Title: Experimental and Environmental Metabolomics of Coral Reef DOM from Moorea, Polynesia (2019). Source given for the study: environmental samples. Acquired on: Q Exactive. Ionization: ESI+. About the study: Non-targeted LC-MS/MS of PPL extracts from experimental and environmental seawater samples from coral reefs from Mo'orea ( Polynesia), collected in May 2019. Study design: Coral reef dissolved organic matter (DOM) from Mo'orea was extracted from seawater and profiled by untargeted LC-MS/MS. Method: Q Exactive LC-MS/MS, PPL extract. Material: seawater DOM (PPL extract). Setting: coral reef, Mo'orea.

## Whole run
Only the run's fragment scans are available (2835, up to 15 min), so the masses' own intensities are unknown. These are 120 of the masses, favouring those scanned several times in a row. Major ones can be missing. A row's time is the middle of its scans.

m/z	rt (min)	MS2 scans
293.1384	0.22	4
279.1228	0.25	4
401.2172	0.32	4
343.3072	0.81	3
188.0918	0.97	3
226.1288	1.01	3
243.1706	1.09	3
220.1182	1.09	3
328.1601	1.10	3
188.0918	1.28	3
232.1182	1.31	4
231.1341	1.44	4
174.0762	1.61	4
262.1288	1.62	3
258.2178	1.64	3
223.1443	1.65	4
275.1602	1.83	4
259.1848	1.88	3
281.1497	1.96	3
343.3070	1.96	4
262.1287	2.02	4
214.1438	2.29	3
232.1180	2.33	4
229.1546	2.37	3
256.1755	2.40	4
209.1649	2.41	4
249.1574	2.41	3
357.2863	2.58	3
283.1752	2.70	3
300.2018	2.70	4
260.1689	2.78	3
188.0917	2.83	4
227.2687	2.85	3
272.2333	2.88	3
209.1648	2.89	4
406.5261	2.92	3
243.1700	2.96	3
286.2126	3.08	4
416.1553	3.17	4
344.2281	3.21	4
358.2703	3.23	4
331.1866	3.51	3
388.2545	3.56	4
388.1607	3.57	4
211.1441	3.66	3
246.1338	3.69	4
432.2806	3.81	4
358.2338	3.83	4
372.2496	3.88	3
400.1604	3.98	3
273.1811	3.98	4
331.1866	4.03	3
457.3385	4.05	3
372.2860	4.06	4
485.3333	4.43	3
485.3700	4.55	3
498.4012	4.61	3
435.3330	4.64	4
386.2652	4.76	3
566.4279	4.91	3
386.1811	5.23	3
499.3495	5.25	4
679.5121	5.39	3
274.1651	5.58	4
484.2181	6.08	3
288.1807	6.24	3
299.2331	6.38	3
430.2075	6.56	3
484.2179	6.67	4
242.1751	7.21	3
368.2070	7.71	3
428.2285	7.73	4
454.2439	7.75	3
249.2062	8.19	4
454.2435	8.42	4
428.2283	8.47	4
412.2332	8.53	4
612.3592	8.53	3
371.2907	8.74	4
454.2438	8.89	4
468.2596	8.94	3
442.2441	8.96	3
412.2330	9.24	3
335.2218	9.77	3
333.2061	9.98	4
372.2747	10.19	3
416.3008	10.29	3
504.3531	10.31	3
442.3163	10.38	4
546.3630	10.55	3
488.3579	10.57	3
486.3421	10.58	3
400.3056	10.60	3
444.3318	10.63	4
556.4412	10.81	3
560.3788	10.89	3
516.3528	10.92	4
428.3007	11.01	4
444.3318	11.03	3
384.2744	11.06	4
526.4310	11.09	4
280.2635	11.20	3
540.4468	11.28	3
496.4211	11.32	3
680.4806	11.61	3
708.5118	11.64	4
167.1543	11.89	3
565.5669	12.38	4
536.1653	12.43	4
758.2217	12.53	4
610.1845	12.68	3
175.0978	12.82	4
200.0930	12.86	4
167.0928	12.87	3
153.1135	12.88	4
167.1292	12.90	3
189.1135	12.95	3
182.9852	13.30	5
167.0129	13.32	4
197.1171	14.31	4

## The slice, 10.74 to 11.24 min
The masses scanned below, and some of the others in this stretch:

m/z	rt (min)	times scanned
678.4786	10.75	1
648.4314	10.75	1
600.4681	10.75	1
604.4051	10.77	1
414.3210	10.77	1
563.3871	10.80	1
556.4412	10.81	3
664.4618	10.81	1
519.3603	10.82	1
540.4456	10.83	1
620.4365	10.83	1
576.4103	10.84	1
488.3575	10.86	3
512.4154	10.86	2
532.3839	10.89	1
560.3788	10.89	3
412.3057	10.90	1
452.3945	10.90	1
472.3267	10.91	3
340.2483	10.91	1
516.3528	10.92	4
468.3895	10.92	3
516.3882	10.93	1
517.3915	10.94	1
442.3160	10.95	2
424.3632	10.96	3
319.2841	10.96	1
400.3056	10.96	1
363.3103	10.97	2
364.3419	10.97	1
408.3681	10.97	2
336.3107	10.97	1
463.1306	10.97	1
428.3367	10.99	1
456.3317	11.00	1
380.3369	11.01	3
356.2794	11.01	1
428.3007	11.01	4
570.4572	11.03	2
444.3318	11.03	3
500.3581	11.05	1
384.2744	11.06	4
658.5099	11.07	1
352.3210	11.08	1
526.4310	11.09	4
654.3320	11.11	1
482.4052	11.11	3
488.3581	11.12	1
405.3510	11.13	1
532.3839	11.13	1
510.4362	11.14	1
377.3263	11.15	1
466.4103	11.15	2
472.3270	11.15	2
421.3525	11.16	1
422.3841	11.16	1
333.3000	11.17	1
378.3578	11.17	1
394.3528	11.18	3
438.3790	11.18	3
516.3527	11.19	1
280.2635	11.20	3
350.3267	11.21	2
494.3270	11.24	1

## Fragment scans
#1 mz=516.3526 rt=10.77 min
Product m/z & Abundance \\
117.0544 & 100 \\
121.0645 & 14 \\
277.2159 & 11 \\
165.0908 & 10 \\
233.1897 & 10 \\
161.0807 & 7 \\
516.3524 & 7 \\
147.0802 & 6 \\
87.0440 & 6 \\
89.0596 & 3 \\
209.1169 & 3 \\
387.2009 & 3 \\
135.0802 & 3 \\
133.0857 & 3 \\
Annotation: Ion C27H50NO8+, likely [M+NH4]+ of C27H46O8; structure open. Class: Benzene and substituted derivatives.
Annotated peaks:
- m/z 516.3524 precursor
- m/z 277.2159 C18H29O2+
- m/z 233.1897 C16H25O+
- m/z 165.0908 C10H13O2+
- m/z 161.0807 C7H13O4+
- m/z 147.0802 C10H11O+
- m/z 121.0645 C8H9O+
- m/z 117.0544 C5H9O3+
- m/z 87.0440 C4H7O2+
Candidates for C27H46O8 [M+NH4]+, with the chance of each:
- 0.23 COC(=O)COCCOCCOCCOCCOCCOc1ccc(C(C)(C)CC(C)(C)C)cc1 (in silico)
- 0.77 none of these

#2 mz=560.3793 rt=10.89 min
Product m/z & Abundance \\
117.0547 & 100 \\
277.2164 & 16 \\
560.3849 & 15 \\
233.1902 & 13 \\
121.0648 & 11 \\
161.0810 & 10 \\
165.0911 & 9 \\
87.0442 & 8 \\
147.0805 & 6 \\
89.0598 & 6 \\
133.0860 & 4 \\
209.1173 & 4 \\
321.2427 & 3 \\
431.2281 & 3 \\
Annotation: Ion C29H54NO9+, likely [M+NH4]+ of C29H50O9; structure open. Class: Benzene and substituted derivatives.
Annotated peaks:
- m/z 560.3849 precursor
- m/z 277.2164 C18H29O2+
- m/z 233.1902 C16H25O+
- m/z 165.0911 C10H13O2+
- m/z 161.0810 C7H13O4+
- m/z 147.0805 C10H11O+
- m/z 121.0648 C8H9O+
- m/z 117.0547 C5H9O3+
- m/z 89.0598 C4H9O2+
- m/z 87.0442 C4H7O2+
Candidates for C29H50O9 [M+NH4]+, with the chance of each:
- 0.22 COC(=O)COCCOCCOCCOCCOCCOCCOc1ccc(C(C)(C)CC(C)(C)C)cc1 (in silico)
- 0.04 CCCCCCCCc1ccc(OCCOCCOCCOCCOCCOCCOCC(=O)OC)cc1
- 0.74 none of these

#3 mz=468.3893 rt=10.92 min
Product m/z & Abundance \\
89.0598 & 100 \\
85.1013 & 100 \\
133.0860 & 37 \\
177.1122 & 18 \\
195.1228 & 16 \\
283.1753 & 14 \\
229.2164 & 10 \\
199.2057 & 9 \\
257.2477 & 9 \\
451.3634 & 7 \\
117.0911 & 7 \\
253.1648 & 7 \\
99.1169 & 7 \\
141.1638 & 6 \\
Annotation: Ion C24H54NO7+, likely [M+NH4]+ of C24H50O7; structure open. Class: Organooxygen compounds.
Annotated peaks:
- m/z 451.3634 C24H51O7+
- m/z 283.1753 C12H27O7+
- m/z 257.2477 C16H33O2+
- m/z 253.1648 C11H25O6+
- m/z 229.2164 C14H29O2+
- m/z 199.2057 C13H27O+
- m/z 195.1228 C8H19O5+
- m/z 141.1638 C10H21+
- m/z 117.0911 C6H13O2+
- m/z 99.1169 C7H15+
- m/z 85.1013 C6H13+
Candidates for C24H50O7 [M+NH4]+, with the chance of each:
- 0.15 CCCCCCCCCCOCC(C)OCC(C)OCCOCCOCCOCCO (in silico)
- 0.85 none of these

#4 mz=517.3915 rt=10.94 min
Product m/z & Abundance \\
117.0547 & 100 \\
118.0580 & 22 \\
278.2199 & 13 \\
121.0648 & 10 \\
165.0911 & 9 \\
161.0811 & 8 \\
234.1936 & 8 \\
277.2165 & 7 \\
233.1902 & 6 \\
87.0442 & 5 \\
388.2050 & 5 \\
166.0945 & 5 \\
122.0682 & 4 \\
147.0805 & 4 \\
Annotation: Low-mass fragments fit 161.0811 C7H13O4+, 121.0648 C8H9O+, 117.0547 C5H9O3+, 87.0442 C4H7O2+. No confident formula. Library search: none.

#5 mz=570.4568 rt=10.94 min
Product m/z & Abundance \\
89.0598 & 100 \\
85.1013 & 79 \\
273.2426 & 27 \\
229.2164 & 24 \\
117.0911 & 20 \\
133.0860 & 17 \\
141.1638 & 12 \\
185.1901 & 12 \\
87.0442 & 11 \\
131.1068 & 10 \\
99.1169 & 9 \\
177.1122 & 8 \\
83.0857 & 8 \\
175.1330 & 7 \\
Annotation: Ion C29H64NO9+, likely [M+NH4]+ of C29H60O9; structure open. Class: Organooxygen compounds.
Annotated peaks:
- m/z 273.2426 C16H33O3+
- m/z 229.2164 C14H29O2+
- m/z 185.1901 C12H25O+
- m/z 177.1122 C8H17O4+
- m/z 175.1330 C9H19O3+
- m/z 141.1638 C10H21+
- m/z 133.0860 C6H13O3+
- m/z 131.1068 C7H15O2+
- m/z 117.0911 C6H13O2+
- m/z 99.1169 C7H15+
- m/z 89.0598 C4H9O2+
- m/z 87.0442 C4H7O2+
- m/z 85.1013 C6H13+
- m/z 83.0857 C6H11+

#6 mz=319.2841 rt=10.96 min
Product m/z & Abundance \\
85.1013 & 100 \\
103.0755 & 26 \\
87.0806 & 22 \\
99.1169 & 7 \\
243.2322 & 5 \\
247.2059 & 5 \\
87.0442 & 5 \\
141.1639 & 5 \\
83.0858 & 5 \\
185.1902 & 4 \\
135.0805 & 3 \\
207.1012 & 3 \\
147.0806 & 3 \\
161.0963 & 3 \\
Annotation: [M+H]+ of C18H38O4; a weak lead is Triethylene Glycol Monododecyl Ether, CCCCCCCCCCCCOCCOCCOCCO or something close to it. Class: Organooxygen compounds.
Annotated peaks:
- m/z 243.2322 C15H31O2+
- m/z 185.1902 C12H25O+
- m/z 141.1639 C10H21+
- m/z 103.0755 C5H11O2+
- m/z 99.1169 C7H15+
- m/z 87.0806 C5H11O+
- m/z 87.0442 C4H7O2+
- m/z 85.1013 C6H13+
- m/z 83.0858 C6H11+

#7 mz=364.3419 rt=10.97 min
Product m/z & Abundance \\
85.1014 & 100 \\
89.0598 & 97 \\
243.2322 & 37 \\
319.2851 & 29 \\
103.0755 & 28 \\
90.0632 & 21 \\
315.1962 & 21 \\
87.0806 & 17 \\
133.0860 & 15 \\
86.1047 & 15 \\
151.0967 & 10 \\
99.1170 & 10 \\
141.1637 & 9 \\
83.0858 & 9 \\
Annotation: Ion C20H46NO4+, likely [M+NH4]+ of C20H42O4; structure open.
Annotated peaks:
- m/z 319.2851 C18H39O4+
- m/z 151.0967 C6H15O4+
- m/z 141.1637 C10H21+
- m/z 103.0755 C5H11O2+
- m/z 99.1170 C7H15+
- m/z 87.0806 C5H11O+
- m/z 85.1014 C6H13+
- m/z 83.0858 C6H11+
Candidates for C20H42O4 [M+NH4]+, with the chance of each:
- 0.11 2-[2-(2-tetradecoxyethoxy)ethoxy]ethanol, CCCCCCCCCCCCCCOCCOCCOCCO
- 0.89 none of these

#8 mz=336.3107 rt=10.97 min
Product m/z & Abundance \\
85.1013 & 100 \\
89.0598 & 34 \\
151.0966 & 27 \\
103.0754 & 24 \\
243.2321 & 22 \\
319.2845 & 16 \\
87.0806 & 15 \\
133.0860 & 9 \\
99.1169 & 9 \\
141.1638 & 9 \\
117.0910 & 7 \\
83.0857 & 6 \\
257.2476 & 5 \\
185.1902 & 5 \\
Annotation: Elutes with scan 6, and together they fit one molecule, C18H38O4, as [M+H]+ there and [M+NH4]+ here. [M+NH4]+ of C18H38O4; a weak lead is Triethylene Glycol Monododecyl Ether, CCCCCCCCCCCCOCCOCCOCCO or something close to it. Class: Organooxygen compounds.
Annotated peaks:
- m/z 319.2845 C18H39O4+
- m/z 257.2476 C16H33O2+
- m/z 243.2321 C15H31O2+
- m/z 151.0966 C6H15O4+
- m/z 141.1638 C10H21+
- m/z 117.0910 C6H13O2+
- m/z 103.0754 C5H11O2+
- m/z 99.1169 C7H15+
- m/z 87.0806 C5H11O+
- m/z 85.1013 C6H13+
- m/z 83.0857 C6H11+

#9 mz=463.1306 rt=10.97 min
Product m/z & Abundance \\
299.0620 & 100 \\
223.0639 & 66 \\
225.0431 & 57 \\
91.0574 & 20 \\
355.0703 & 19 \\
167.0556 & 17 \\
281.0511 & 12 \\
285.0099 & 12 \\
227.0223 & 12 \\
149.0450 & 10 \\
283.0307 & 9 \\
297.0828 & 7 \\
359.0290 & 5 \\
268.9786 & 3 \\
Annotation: C23H25F3N2O5S, [M+H-2H2O]+, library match (level 2). SMILES CC1CN(c2ccc(OC(F)(F)F)cc2)CC(C)N1S(=O)(=O)c1cccc2c1CC(C(=O)O)C2 Isomers are not excluded.
Annotated peaks:
- m/z 359.0290 C17H9F2N2O3S+
- m/z 299.0620 C16H9F2N2O2+
- m/z 91.0574 C4H11S+

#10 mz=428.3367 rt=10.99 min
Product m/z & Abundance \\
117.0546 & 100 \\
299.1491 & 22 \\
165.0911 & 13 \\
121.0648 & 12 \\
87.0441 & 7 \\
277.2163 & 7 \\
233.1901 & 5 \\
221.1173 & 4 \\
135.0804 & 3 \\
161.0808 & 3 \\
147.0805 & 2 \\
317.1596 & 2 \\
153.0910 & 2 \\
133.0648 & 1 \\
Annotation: Ion formula probably C24H46NO5+. This scan alone may not settle the call.
Annotated peaks:
- m/z 233.1901 C16H25O+
- m/z 221.1173 C13H17O3+
- m/z 165.0911 C10H13O2+
- m/z 121.0648 C8H9O+
- m/z 117.0546 C5H9O3+
- m/z 87.0441 C4H7O2+

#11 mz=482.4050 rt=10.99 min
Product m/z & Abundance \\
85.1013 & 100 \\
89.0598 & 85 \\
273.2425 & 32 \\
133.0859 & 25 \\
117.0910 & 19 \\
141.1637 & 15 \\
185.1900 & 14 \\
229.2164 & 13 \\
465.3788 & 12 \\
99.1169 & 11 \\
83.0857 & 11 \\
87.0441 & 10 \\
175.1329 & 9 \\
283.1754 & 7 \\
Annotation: [M+NH4]+ of C25H52O7; a weak lead is CCCCCCCCCCCCCOCCOCCOCCOCCOCCOCCO or something close to it. Class: Organooxygen compounds.
Annotated peaks:
- m/z 465.3788 C25H53O7+
- m/z 283.1754 C12H27O7+
- m/z 229.2164 C14H29O2+
- m/z 185.1900 C12H25O+
- m/z 175.1329 C9H19O3+
- m/z 141.1637 C10H21+
- m/z 117.0910 C6H13O2+
- m/z 99.1169 C7H15+
- m/z 87.0441 C4H7O2+
- m/z 85.1013 C6H13+
- m/z 83.0857 C6H11+

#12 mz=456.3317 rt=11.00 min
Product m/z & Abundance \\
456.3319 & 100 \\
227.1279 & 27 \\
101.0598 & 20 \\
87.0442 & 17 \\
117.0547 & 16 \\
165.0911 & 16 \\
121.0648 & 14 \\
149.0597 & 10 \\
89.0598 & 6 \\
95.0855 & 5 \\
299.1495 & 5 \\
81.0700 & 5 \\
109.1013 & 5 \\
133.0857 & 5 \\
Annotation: Ion formula probably C25H46NO6+.
Annotated peaks:
- m/z 456.3319 precursor
- m/z 299.1495 C15H23O6+
- m/z 227.1279 C12H19O4+
- m/z 165.0911 C10H13O2+
- m/z 149.0597 C9H9O2+
- m/z 121.0648 C8H9O+
- m/z 117.0547 C5H9O3+
- m/z 109.1013 C8H13+
- m/z 101.0598 C5H9O2+
- m/z 95.0855 C7H11+
- m/z 87.0442 C4H7O2+
- m/z 81.0700 C6H9+

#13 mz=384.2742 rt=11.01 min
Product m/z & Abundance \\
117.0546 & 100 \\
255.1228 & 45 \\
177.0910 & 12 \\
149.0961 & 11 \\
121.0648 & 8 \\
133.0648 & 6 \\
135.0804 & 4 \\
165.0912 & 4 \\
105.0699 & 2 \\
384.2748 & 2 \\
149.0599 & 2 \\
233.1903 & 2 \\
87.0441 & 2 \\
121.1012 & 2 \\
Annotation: Composition C21H38NO5+; not identified further. Class: Benzene and substituted derivatives.
Annotated peaks:
- m/z 384.2748 precursor
- m/z 255.1228 C13H19O5+
- m/z 177.0910 C11H13O2+
- m/z 149.0961 C10H13O+
- m/z 135.0804 C9H11O+
- m/z 133.0648 C9H9O+
- m/z 121.0648 C8H9O+
- m/z 117.0546 C5H9O3+

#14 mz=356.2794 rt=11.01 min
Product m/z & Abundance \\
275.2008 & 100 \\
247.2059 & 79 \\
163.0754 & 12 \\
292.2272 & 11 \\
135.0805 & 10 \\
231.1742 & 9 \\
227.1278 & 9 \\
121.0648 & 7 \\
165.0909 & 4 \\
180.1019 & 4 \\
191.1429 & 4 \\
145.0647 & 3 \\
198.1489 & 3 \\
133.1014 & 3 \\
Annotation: Ion formula probably C20H38NO4+.
Annotated peaks:
- m/z 292.2272 C18H30NO2+
- m/z 275.2008 C18H27O2+
- m/z 247.2059 C17H27O+
- m/z 227.1278 C12H19O4+
- m/z 165.0909 C10H13O2+
- m/z 163.0754 C10H11O2+
- m/z 135.0805 C9H11O+
- m/z 121.0648 C8H9O+

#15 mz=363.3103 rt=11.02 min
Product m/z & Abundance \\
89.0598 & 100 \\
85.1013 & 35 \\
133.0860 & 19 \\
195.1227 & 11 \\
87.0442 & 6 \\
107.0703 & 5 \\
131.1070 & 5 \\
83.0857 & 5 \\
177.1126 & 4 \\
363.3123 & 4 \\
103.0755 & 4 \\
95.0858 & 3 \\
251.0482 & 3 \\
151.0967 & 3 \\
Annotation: Composition C20H43O5+; not identified further. Class: Organooxygen compounds.
Annotated peaks:
- m/z 363.3123 precursor
- m/z 195.1227 C8H19O5+
- m/z 131.1070 C7H15O2+
- m/z 107.0703 C4H11O3+
- m/z 87.0442 C4H7O2+
- m/z 85.1013 C6H13+
- m/z 83.0857 C6H11+

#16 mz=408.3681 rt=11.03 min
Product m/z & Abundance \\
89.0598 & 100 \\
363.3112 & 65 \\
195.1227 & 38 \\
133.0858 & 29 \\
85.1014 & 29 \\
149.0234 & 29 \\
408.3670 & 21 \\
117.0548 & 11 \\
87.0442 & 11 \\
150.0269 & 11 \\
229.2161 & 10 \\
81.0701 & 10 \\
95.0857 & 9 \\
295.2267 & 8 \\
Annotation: [M+NH4]+ of C22H46O5; a weak lead is 2-[2-[2-(2-tetradecoxyethoxy)ethoxy]ethoxy]ethanol, CCCCCCCCCCCCCCOCCOCCOCCOCCO or something close to it. Class: Organooxygen compounds. This scan alone may not settle the call.
Annotated peaks:
- m/z 408.3670 precursor
- m/z 363.3112 C20H43O5+
- m/z 195.1227 C8H19O5+
- m/z 117.0548 C5H9O3+
- m/z 95.0857 C7H11+
- m/z 87.0442 C4H7O2+
- m/z 85.1014 C6H13+
- m/z 81.0701 C6H9+

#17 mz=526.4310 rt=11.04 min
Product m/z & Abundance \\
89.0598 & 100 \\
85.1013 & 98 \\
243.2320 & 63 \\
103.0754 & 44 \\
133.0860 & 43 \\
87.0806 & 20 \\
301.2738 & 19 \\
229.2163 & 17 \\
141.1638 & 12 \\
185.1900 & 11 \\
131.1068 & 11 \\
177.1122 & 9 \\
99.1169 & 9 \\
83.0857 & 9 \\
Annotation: Ion C27H60NO8+, likely [M+NH4]+ of C27H56O8; structure open. Class: Organooxygen compounds.
Annotated peaks:
- m/z 243.2320 C15H31O2+
- m/z 229.2163 C14H29O2+
- m/z 185.1900 C12H25O+
- m/z 141.1638 C10H21+
- m/z 131.1068 C7H15O2+
- m/z 103.0754 C5H11O2+
- m/z 99.1169 C7H15+
- m/z 87.0806 C5H11O+
- m/z 85.1013 C6H13+
- m/z 83.0857 C6H11+
Candidates for C27H56O8 [M+NH4]+, with the chance of each:
- 0.12 CCCCCCCCCCOCCOCCOCCOCCOCCOCCOCCOC(C)C
- 0.88 none of these

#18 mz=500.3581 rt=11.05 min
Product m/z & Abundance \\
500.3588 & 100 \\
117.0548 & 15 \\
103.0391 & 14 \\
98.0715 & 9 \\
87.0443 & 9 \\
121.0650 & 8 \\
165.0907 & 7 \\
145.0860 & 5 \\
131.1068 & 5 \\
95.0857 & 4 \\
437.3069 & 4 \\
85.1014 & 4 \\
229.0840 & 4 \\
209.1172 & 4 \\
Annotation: Composition C27H50NO7+; not identified further. This scan alone may not settle the call.
Annotated peaks:
- m/z 500.3588 precursor
- m/z 209.1172 C12H17O3+
- m/z 165.0907 C10H13O2+
- m/z 145.0860 C7H13O3+
- m/z 131.1068 C7H15O2+
- m/z 121.0650 C8H9O+
- m/z 117.0548 C5H9O3+
- m/z 103.0391 C4H7O3+
- m/z 95.0857 C7H11+
- m/z 87.0443 C4H7O2+
- m/z 85.1014 C6H13+

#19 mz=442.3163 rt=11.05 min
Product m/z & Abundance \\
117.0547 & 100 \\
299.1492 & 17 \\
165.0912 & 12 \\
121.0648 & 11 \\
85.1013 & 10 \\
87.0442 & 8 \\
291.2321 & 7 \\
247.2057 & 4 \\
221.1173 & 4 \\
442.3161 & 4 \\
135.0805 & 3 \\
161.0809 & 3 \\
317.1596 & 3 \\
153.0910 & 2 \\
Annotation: Ion C24H44NO6+, likely [M+NH4]+ of C24H40O6; structure open. Class: Phenol ethers.
Annotated peaks:
- m/z 442.3161 precursor
- m/z 299.1492 C15H23O6+
- m/z 291.2321 C19H31O2+
- m/z 247.2057 C17H27O+
- m/z 221.1173 C13H17O3+
- m/z 165.0912 C10H13O2+
- m/z 121.0648 C8H9O+
- m/z 117.0547 C5H9O3+
- m/z 87.0442 C4H7O2+
- m/z 85.1013 C6H13+
Candidates for C24H40O6 [M+NH4]+, with the chance of each:
- 0.43 CCCCCCCCCc1ccc(OCCOCCOCCOCC(=O)OC)cc1
- 0.04 CCCCCCC(C)(C)c1ccc(OCCOCCOCCOCC(=O)OC)cc1 (in silico)
- 0.53 none of these

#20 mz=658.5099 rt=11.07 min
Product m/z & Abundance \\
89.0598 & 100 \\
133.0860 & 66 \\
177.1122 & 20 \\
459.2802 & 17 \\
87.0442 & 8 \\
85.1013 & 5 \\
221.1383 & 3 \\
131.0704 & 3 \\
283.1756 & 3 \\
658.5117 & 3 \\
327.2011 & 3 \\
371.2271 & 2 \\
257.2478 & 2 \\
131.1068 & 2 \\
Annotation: Ion C33H72NO11+, likely [M+NH4]+ of C33H68O11; structure open. Class: Organooxygen compounds.
Annotated peaks:
- m/z 658.5117 precursor
- m/z 459.2802 C20H43O11+
- m/z 177.1122 C8H17O4+
- m/z 133.0860 C6H13O3+
- m/z 89.0598 C4H9O2+
- m/z 87.0442 C4H7O2+
- m/z 85.1013 C6H13+
Candidates for C33H68O11 [M+NH4]+, with the chance of each:
- 0.23 C13-Alcohol-10-ethoxylate, CCCCCCCCCCCCCOCCOCCOCCOCCOCCOCCOCCOCCOCCOCCO
- 0.20 CCCCCCCCCCCC(C)OCCOCCOCCOCCOCCOCCOCCOCCOCCOCCO
- 0.05 CC(C)CCCCCCCCCCOCCOCCOCCOCCOCCOCCOCCOCCOCCOCCO
- 0.52 none of these

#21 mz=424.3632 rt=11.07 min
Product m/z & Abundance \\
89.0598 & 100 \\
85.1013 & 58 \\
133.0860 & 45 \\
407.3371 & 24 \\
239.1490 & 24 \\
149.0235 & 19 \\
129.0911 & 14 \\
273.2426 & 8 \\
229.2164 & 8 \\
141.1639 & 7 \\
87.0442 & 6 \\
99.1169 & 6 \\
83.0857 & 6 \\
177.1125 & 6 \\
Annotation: [M+NH4]+ of C22H46O6; a weak lead is Laureth-5, CCCCCCCCCCCCOCCOCCOCCOCCOCCO or something close to it. Class: Organooxygen compounds.
Annotated peaks:
- m/z 407.3371 C22H47O6+
- m/z 239.1490 C10H23O6+
- m/z 229.2164 C14H29O2+
- m/z 141.1639 C10H21+
- m/z 129.0911 C7H13O2+
- m/z 99.1169 C7H15+
- m/z 87.0442 C4H7O2+
- m/z 85.1013 C6H13+
- m/z 83.0857 C6H11+

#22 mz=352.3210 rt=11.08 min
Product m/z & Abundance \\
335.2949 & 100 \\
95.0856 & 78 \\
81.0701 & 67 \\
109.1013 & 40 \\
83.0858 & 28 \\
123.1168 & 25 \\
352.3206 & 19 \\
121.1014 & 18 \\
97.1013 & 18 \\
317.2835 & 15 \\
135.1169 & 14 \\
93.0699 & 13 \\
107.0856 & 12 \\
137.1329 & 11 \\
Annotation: Tentatively the lipid FA 22:3 (C22H38O2, [M+NH4]+).
Annotated peaks:
- m/z 352.3206 precursor
- m/z 335.2949 C22H39O2+
- m/z 317.2835 C22H37O+
- m/z 137.1329 C10H17+
- m/z 135.1169 C10H15+
- m/z 123.1168 C9H15+
- m/z 121.1014 C9H13+
- m/z 109.1013 C8H13+
- m/z 107.0856 C8H11+
- m/z 97.1013 C7H13+
- m/z 95.0856 C7H11+
- m/z 93.0699 C7H9+
- m/z 83.0858 C6H11+
- m/z 81.0701 C6H9+

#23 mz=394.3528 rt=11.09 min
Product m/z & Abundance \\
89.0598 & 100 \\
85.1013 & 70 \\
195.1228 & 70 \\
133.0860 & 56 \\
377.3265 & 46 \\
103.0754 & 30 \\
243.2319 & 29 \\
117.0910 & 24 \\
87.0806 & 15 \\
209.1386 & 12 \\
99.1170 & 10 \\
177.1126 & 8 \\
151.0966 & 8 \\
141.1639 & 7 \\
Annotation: Ion C21H48NO5+, likely [M+NH4]+ of C21H44O5; structure open. Class: Organooxygen compounds.
Annotated peaks:
- m/z 377.3265 C21H45O5+
- m/z 209.1386 C9H21O5+
- m/z 195.1228 C8H19O5+
- m/z 151.0966 C6H15O4+
- m/z 141.1639 C10H21+
- m/z 117.0910 C6H13O2+
- m/z 103.0754 C5H11O2+
- m/z 99.1170 C7H15+
- m/z 87.0806 C5H11O+
- m/z 85.1013 C6H13+
Candidates for C21H44O5 [M+NH4]+, with the chance of each:
- 0.27 2-[2-[2-(2-tridecoxyethoxy)ethoxy]ethoxy]ethanol, CCCCCCCCCCCCCOCCOCCOCCOCCO
- 0.04 CCCCCCCCCCCCOCCCOCCOCCOCCO (in silico)
- 0.69 none of these

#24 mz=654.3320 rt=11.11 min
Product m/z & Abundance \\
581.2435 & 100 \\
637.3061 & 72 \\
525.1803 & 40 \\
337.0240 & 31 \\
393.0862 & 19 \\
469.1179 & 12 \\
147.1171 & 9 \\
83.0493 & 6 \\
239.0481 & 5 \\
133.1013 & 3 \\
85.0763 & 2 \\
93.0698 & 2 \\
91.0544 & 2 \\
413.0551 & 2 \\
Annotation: Tentatively CC(C)(C)c1ccc(OP2(=O)OCC3(CO2)COP(=O)(Oc2ccc(C(C)(C)C)cc2C(C)(C)C)OC3)c(C(C)(C)C)c1 (C33H50O8P2, [M+NH4]+). Class: Organic phosphoric acids and derivatives.
Annotated peaks:
- m/z 637.3061 C33H51O8P2+
- m/z 581.2435 C29H43O8P2+
- m/z 525.1803 C25H35O8P2+
- m/z 469.1179 C21H27O8P2+
- m/z 393.0862 C15H23O8P2+
- m/z 337.0240 C11H15O8P2+
- m/z 147.1171 C11H15+
- m/z 83.0493 C5H7O+
Candidates for C33H50O8P2 [M+NH4]+, with the chance of each:
- 0.66 CC(C)(C)c1ccc(OP2(=O)OCC3(CO2)COP(=O)(Oc2ccc(C(C)(C)C)cc2C(C)(C)C)OC3)c(C(C)(C)C)c1
- 0.34 none of these

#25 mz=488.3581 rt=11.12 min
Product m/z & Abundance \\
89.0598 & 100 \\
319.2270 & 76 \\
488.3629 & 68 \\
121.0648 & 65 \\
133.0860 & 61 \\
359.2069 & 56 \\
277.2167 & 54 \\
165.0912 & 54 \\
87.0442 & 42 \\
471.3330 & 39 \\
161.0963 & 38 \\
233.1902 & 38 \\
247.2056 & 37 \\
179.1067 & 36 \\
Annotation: Neutral losses: NH3 to 471.3330. Formula candidates: C26H50NO7+, score 0.88. If C26H50NO7+: fragment formulas: 471.3330 C26H47O7+, 359.2069 C18H31O7+, 247.2056 C17H27O+, 233.1902 C16H25O+, 179.1067 C11H15O2+, 165.0912 C10H13O2+, 161.0963 C11H13O+, 121.0648 C8H9O+, 87.0442 C4H7O2+. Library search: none.

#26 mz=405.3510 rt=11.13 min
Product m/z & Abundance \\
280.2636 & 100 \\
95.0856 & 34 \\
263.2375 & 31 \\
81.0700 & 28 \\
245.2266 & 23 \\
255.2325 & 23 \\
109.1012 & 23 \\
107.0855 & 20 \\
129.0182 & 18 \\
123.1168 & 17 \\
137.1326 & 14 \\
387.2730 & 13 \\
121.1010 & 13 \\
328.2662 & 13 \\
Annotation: Low-mass fragments fit 137.1326 C10H17+, 129.0182 C5H5O4+, 123.1168 C9H15+, 121.1010 C9H13+, 109.1012 C8H13+, 107.0855 C8H11+, 95.0856 C7H11+, 81.0700 C6H9+. No confident formula. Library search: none.

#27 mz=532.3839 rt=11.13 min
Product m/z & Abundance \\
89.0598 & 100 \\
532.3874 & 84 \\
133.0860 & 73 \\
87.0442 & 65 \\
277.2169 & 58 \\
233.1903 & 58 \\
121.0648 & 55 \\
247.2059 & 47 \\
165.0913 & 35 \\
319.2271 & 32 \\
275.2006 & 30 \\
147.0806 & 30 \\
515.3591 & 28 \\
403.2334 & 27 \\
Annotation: Composition C28H54NO8+; not identified further. Class: Benzene and substituted derivatives.
Annotated peaks:
- m/z 532.3874 precursor
- m/z 515.3591 C28H51O8+
- m/z 403.2334 C20H35O8+
- m/z 277.2169 C18H29O2+
- m/z 275.2006 C18H27O2+
- m/z 247.2059 C17H27O+
- m/z 233.1903 C16H25O+
- m/z 165.0913 C10H13O2+
- m/z 147.0806 C10H11O+
- m/z 121.0648 C8H9O+
- m/z 87.0442 C4H7O2+

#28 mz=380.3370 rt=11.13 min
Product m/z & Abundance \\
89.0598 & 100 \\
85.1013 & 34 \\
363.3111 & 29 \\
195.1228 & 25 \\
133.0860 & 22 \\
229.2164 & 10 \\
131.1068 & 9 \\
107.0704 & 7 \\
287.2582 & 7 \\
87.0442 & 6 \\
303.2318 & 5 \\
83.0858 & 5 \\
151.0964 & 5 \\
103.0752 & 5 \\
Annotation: [M+NH4]+ of C20H42O5; probably 3,6,9,12-Tetraoxatetracosan-1-ol, CCCCCCCCCCCCOCCOCCOCCOCCO or a near isomer. Class: Organooxygen compounds.
Annotated peaks:
- m/z 363.3111 C20H43O5+
- m/z 287.2582 C17H35O3+
- m/z 195.1228 C8H19O5+
- m/z 151.0964 C6H15O4+
- m/z 131.1068 C7H15O2+
- m/z 107.0704 C4H11O3+
- m/z 103.0752 C5H11O2+
- m/z 87.0442 C4H7O2+
- m/z 85.1013 C6H13+
- m/z 83.0858 C6H11+
Candidates for C20H42O5 [M+NH4]+, with the chance of each:
- 0.32 3,6,9,12-Tetraoxatetracosan-1-ol, CCCCCCCCCCCCOCCOCCOCCOCCO
- 0.07 CCCCCCCCCCOCCOCCOCC(C)OCC(C)O (in silico)
- 0.61 none of these

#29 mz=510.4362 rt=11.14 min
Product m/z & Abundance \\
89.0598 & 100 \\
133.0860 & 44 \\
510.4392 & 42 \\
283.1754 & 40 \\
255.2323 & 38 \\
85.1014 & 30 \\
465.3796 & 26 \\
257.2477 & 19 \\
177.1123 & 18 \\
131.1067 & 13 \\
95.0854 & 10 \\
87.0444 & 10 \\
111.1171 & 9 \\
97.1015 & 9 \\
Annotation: Ion C27H60NO7+, likely [M+NH4]+ of C27H56O7; structure open. Class: Organooxygen compounds.
Annotated peaks:
- m/z 510.4392 precursor
- m/z 465.3796 C25H53O7+
- m/z 283.1754 C12H27O7+
- m/z 257.2477 C16H33O2+
- m/z 255.2323 C16H31O2+
- m/z 131.1067 C7H15O2+
- m/z 111.1171 C8H15+
- m/z 97.1015 C7H13+
- m/z 95.0854 C7H11+
- m/z 87.0444 C4H7O2+
- m/z 85.1014 C6H13+
Candidates for C27H56O7 [M+NH4]+, with the chance of each:
- 0.46 CCCCCCCCCCCCCCCOCCOCCOCCOCCOCCOCCO
- 0.54 none of these

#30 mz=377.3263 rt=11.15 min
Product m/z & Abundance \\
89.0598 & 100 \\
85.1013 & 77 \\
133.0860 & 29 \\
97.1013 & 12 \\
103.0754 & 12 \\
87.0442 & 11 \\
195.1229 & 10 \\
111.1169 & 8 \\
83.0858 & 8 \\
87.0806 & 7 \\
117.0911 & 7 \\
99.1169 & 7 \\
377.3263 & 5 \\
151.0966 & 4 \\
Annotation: Comes out with scan 23, and together they fit one molecule, C21H44O5, as [M+NH4]+ there and [M+H]+ here. So this ion is probably C21H45O5+.
Annotated peaks:
- m/z 377.3263 precursor
- m/z 195.1229 C8H19O5+
- m/z 151.0966 C6H15O4+
- m/z 117.0911 C6H13O2+
- m/z 111.1169 C8H15+
- m/z 103.0754 C5H11O2+
- m/z 99.1169 C7H15+
- m/z 97.1013 C7H13+
- m/z 87.0806 C5H11O+
- m/z 87.0442 C4H7O2+
- m/z 85.1013 C6H13+
- m/z 83.0858 C6H11+

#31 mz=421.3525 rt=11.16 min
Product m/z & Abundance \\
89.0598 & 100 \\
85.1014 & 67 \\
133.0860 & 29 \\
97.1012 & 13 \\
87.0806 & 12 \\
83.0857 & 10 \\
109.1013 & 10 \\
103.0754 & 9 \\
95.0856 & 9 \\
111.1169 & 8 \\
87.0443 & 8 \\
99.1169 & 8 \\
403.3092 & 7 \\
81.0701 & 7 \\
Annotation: Ion C23H49O6+, likely [M+H]+ of C23H48O6; structure open. Class: Organooxygen compounds.
Annotated peaks:
- m/z 111.1169 C8H15+
- m/z 109.1013 C8H13+
- m/z 103.0754 C5H11O2+
- m/z 99.1169 C7H15+
- m/z 97.1012 C7H13+
- m/z 95.0856 C7H11+
- m/z 87.0806 C5H11O+
- m/z 87.0443 C4H7O2+
- m/z 85.1014 C6H13+
- m/z 83.0857 C6H11+
- m/z 81.0701 C6H9+

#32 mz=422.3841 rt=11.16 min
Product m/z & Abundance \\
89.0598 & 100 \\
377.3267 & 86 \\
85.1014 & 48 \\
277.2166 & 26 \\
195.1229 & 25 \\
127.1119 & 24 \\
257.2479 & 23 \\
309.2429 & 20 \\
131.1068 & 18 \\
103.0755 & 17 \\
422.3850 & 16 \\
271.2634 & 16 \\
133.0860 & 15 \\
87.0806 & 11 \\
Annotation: [M+NH4]+ of C23H48O5; a weak lead is 2-[2-[2-(2-pentadecoxyethoxy)ethoxy]ethoxy]ethanol, CCCCCCCCCCCCCCCOCCOCCOCCOCCO or something close to it. Class: Organooxygen compounds.
Annotated peaks:
- m/z 422.3850 precursor
- m/z 377.3267 C21H45O5+
- m/z 195.1229 C8H19O5+
- m/z 131.1068 C7H15O2+
- m/z 127.1119 C8H15O+
- m/z 103.0755 C5H11O2+
- m/z 87.0806 C5H11O+
- m/z 85.1014 C6H13+
Candidates for C23H48O5 [M+NH4]+, with the chance of each:
- 0.07 2-[2-[2-(2-pentadecoxyethoxy)ethoxy]ethoxy]ethanol, CCCCCCCCCCCCCCCOCCOCCOCCOCCO
- 0.05 CCCCCCCCCCCCOCCOCCOCCOCCOC(C)C
- 0.88 none of these

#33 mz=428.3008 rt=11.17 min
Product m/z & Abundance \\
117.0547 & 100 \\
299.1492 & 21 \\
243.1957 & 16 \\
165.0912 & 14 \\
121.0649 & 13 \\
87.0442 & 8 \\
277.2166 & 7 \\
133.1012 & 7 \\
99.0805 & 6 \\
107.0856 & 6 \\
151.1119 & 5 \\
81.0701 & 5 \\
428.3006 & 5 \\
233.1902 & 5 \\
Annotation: Composition C23H42NO6+; not identified further. Class: Benzene and substituted derivatives.
Annotated peaks:
- m/z 428.3006 precursor
- m/z 299.1492 C15H23O6+
- m/z 277.2166 C18H29O2+
- m/z 243.1957 C14H27O3+
- m/z 233.1902 C16H25O+
- m/z 165.0912 C10H13O2+
- m/z 151.1119 C10H15O+
- m/z 133.1012 C10H13+
- m/z 121.0649 C8H9O+
- m/z 117.0547 C5H9O3+
- m/z 107.0856 C8H11+
- m/z 99.0805 C6H11O+
- m/z 87.0442 C4H7O2+
- m/z 81.0701 C6H9+

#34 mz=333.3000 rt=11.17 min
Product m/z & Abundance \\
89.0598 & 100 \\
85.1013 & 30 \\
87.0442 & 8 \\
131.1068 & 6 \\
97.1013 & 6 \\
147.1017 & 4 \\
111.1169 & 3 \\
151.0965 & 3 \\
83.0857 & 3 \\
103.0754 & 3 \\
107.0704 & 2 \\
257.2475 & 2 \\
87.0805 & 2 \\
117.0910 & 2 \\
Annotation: Composition C19H41O4+; not identified further. Class: Organooxygen compounds. May be an in-source fragment.
Annotated peaks:
- m/z 147.1017 C7H15O3+
- m/z 131.1068 C7H15O2+
- m/z 97.1013 C7H13+
- m/z 87.0442 C4H7O2+
- m/z 85.1013 C6H13+

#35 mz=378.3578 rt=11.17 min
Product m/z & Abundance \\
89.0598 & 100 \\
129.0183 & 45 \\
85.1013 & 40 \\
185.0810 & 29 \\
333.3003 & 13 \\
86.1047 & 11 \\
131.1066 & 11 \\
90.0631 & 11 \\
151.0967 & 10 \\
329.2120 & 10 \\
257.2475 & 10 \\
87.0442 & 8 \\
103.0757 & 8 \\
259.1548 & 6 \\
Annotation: [M+NH4]+ of C21H44O4; a weak lead is 2-[2-(2-pentadecoxyethoxy)ethoxy]ethanol, CCCCCCCCCCCCCCCOCCOCCOCCO or something close to it. Class: Organooxygen compounds.
Annotated peaks:
- m/z 333.3003 C19H41O4+
- m/z 151.0967 C6H15O4+
- m/z 131.1066 C7H15O2+
- m/z 103.0757 C5H11O2+
- m/z 87.0442 C4H7O2+
- m/z 85.1013 C6H13+
Candidates for C21H44O4 [M+NH4]+, with the chance of each:
- 0.28 2-[2-(2-pentadecoxyethoxy)ethoxy]ethanol, CCCCCCCCCCCCCCCOCCOCCOCCO
- 0.72 none of these

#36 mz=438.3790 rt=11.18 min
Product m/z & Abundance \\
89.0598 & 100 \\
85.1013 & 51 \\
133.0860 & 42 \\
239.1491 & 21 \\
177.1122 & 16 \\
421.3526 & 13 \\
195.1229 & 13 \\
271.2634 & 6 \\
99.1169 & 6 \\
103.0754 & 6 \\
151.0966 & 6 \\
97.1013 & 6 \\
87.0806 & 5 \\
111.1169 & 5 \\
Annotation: Appears at about the same time as scan 31, and the two masses fit one molecule, C23H48O6, as [M+H]+ there and [M+NH4]+ here. That would make the ion C23H52NO6+.
Annotated peaks:
- m/z 421.3526 C23H49O6+
- m/z 239.1491 C10H23O6+
- m/z 195.1229 C8H19O5+
- m/z 151.0966 C6H15O4+
- m/z 111.1169 C8H15+
- m/z 103.0754 C5H11O2+
- m/z 99.1169 C7H15+
- m/z 97.1013 C7H13+
- m/z 87.0806 C5H11O+
- m/z 85.1013 C6H13+

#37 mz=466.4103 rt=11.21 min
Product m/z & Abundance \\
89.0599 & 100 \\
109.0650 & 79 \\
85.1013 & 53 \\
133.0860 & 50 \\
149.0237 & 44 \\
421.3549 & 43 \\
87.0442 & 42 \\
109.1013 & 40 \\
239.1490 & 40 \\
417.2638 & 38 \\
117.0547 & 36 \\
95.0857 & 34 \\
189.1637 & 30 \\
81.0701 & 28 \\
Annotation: Ion C25H56NO6+, likely [M+NH4]+ of C25H52O6; structure open. Class: Organooxygen compounds. This scan alone may not settle the call.
Annotated peaks:
- m/z 239.1490 C10H23O6+
- m/z 189.1637 C14H21+
- m/z 117.0547 C5H9O3+
- m/z 109.1013 C8H13+
- m/z 109.0650 C7H9O+
- m/z 95.0857 C7H11+
- m/z 87.0442 C4H7O2+
- m/z 85.1013 C6H13+
- m/z 81.0701 C6H9+
Candidates for C25H52O6 [M+NH4]+, with the chance of each:
- 0.09 CCCCCCCCCCCCOCCOCCOCC(C)OCC(C)OCC(C)O (in silico)
- 0.05 CCCCCCCCCCCCOCC(C)OCC(C)OCC(C)OCCOCCO
- 0.86 none of these

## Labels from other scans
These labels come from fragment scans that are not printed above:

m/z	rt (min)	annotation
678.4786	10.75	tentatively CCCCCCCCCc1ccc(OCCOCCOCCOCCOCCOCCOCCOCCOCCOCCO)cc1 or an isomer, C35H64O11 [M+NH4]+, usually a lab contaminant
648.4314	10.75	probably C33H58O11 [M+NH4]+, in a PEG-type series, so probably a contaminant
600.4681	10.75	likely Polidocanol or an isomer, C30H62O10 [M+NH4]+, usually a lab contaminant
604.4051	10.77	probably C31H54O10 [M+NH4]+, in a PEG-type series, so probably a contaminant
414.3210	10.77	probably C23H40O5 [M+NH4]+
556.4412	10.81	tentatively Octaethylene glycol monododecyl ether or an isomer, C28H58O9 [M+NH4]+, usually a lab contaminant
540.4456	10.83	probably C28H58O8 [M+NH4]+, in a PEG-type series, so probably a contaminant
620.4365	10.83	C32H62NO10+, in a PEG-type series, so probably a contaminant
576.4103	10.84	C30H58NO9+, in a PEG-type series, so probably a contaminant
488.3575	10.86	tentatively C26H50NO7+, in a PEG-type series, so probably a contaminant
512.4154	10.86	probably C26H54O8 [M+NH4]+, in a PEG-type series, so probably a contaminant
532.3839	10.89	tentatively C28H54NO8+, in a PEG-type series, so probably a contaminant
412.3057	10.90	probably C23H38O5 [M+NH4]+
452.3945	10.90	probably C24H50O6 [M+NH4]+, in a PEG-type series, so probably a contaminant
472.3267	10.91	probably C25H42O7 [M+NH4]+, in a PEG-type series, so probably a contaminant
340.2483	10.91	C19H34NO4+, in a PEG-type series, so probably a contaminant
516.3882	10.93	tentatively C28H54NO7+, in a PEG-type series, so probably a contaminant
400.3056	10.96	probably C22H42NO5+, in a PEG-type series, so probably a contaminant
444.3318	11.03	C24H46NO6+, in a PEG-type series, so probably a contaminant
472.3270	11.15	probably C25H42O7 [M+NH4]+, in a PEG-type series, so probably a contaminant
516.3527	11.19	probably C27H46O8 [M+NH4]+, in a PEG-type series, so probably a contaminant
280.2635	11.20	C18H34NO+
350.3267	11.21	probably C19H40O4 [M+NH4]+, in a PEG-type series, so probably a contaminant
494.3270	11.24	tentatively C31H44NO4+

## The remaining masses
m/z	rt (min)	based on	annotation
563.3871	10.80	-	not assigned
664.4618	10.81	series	probably a PEG-type polymer or detergent, in a series 44.026 Da apart in neutral mass
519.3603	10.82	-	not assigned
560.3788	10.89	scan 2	probably C29H50O9 [M+NH4]+, in a PEG-type series, so probably a contaminant
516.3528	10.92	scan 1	probably C27H46O8 [M+NH4]+, in a PEG-type series, so probably a contaminant
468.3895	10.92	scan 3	probably C24H50O7 [M+NH4]+, in a PEG-type series, so probably a contaminant
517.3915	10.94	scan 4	not assigned
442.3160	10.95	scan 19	probably C24H40O6 [M+NH4]+, in a PEG-type series, so probably a contaminant
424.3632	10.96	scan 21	tentatively Laureth-5 or an isomer, C22H46O6 [M+NH4]+, usually a lab contaminant
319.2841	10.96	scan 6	tentatively Triethylene Glycol Monododecyl Ether or an isomer, C18H38O4 [M+H]+, usually a lab contaminant
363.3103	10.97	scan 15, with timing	probably [M+H]+ of the molecule that gives 380.3369 (likely 3,6,9,12-Tetraoxatetracosan-1-ol or an isomer), usually a lab contaminant
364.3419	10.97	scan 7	probably C20H42O4 [M+NH4]+, in a PEG-type series, so probably a contaminant
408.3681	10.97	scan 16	tentatively 2-[2-[2-(2-tetradecoxyethoxy)ethoxy]ethoxy]ethanol or an isomer, C22H46O5 [M+NH4]+, usually a lab contaminant
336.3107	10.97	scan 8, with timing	probably [M+NH4]+ of the molecule that gives 319.2841 (tentatively Triethylene Glycol Monododecyl Ether or an isomer), usually a lab contaminant
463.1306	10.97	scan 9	putatively CC1CN(c2ccc(OC(F)(F)F)cc2)CC(C)N1S(=O)(=O)c1cccc2c1CC(C(=O)O)C2, C23H25F3N2O5S [M+H-2H2O]+
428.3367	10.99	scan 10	tentatively C24H46NO5+, in a PEG-type series, so probably a contaminant
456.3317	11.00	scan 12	tentatively C25H46NO6+
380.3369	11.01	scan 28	likely 3,6,9,12-Tetraoxatetracosan-1-ol or an isomer, C20H42O5 [M+NH4]+, usually a lab contaminant
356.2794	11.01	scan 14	tentatively C20H38NO4+, in a PEG-type series, so probably a contaminant
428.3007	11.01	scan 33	C23H42NO6+, in a PEG-type series, so probably a contaminant
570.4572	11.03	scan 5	probably C29H60O9 [M+NH4]+, in a PEG-type series, so probably a contaminant
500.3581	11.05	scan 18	probably C27H50NO7+
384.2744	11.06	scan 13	C21H38NO5+, in a PEG-type series, so probably a contaminant
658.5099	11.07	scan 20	probably C33H68O11 [M+NH4]+
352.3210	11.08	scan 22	tentatively FA 22:3, C22H38O2 [M+NH4]+
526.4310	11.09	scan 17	probably C27H56O8 [M+NH4]+, in a PEG-type series, so probably a contaminant
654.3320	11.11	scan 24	tentatively CC(C)(C)c1ccc(OP2(=O)OCC3(CO2)COP(=O)(Oc2ccc(C(C)(C)C)cc2C(C)(C)C)OC3)c(C(C)(C)C)c1, C33H50O8P2 [M+NH4]+, usually a lab contaminant
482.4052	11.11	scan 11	tentatively CCCCCCCCCCCCCOCCOCCOCCOCCOCCOCCO or an isomer, C25H52O7 [M+NH4]+, usually a lab contaminant
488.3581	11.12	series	probably a PEG-type polymer or detergent, in a series 44.026 Da apart in neutral mass
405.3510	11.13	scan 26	not assigned
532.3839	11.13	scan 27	C28H54NO8+, in a PEG-type series, so probably a contaminant
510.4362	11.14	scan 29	probably C27H56O7 [M+NH4]+, in a PEG-type series, so probably a contaminant
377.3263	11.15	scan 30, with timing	probably [M+H]+ of the molecule that gives 394.3528 (C21H44O5), in a PEG-type series, so probably a contaminant
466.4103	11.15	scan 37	probably C25H52O6 [M+NH4]+, in a PEG-type series, so probably a contaminant
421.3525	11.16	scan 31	probably C23H48O6 [M+H]+
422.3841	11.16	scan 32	tentatively 2-[2-[2-(2-pentadecoxyethoxy)ethoxy]ethoxy]ethanol or an isomer, C23H48O5 [M+NH4]+, usually a lab contaminant
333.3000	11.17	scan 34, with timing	probably [M+H]+ of the molecule that gives 350.3267 (C19H40O4), in a PEG-type series, so probably a contaminant
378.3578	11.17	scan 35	tentatively 2-[2-(2-pentadecoxyethoxy)ethoxy]ethanol or an isomer, C21H44O4 [M+NH4]+, usually a lab contaminant
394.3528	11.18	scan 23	probably C21H44O5 [M+NH4]+, in a PEG-type series, so probably a contaminant
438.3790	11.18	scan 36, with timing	probably [M+NH4]+ of the molecule that gives 421.3525 (C23H48O6)

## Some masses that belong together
- At 10.96 min, 2 masses probably come from one molecule, tentatively Triethylene Glycol Monododecyl Ether or an isomer (C18H38O4), usually a lab contaminant: 319.2841 [M+H]+ and 336.3107 [M+NH4]+.
- At 11.01 min, 2 masses probably come from one molecule, likely 3,6,9,12-Tetraoxatetracosan-1-ol or an isomer (C20H42O5), usually a lab contaminant: 380.3369 [M+NH4]+ and 363.3103 [M+H]+.
- At 11.16 min, 2 masses probably come from one molecule, C23H48O6: 421.3525 [M+H]+ and 438.3790 [M+NH4]+.
- At 11.18 min, 2 masses probably come from one molecule, C21H44O5, in a PEG-type series, so probably a contaminant: 394.3528 [M+NH4]+ and 377.3263 [M+H]+.
- At 11.21 min, 2 masses probably come from one molecule, C19H40O4, in a PEG-type series, so probably a contaminant: 350.3267 [M+NH4]+ and 333.3000 [M+H]+.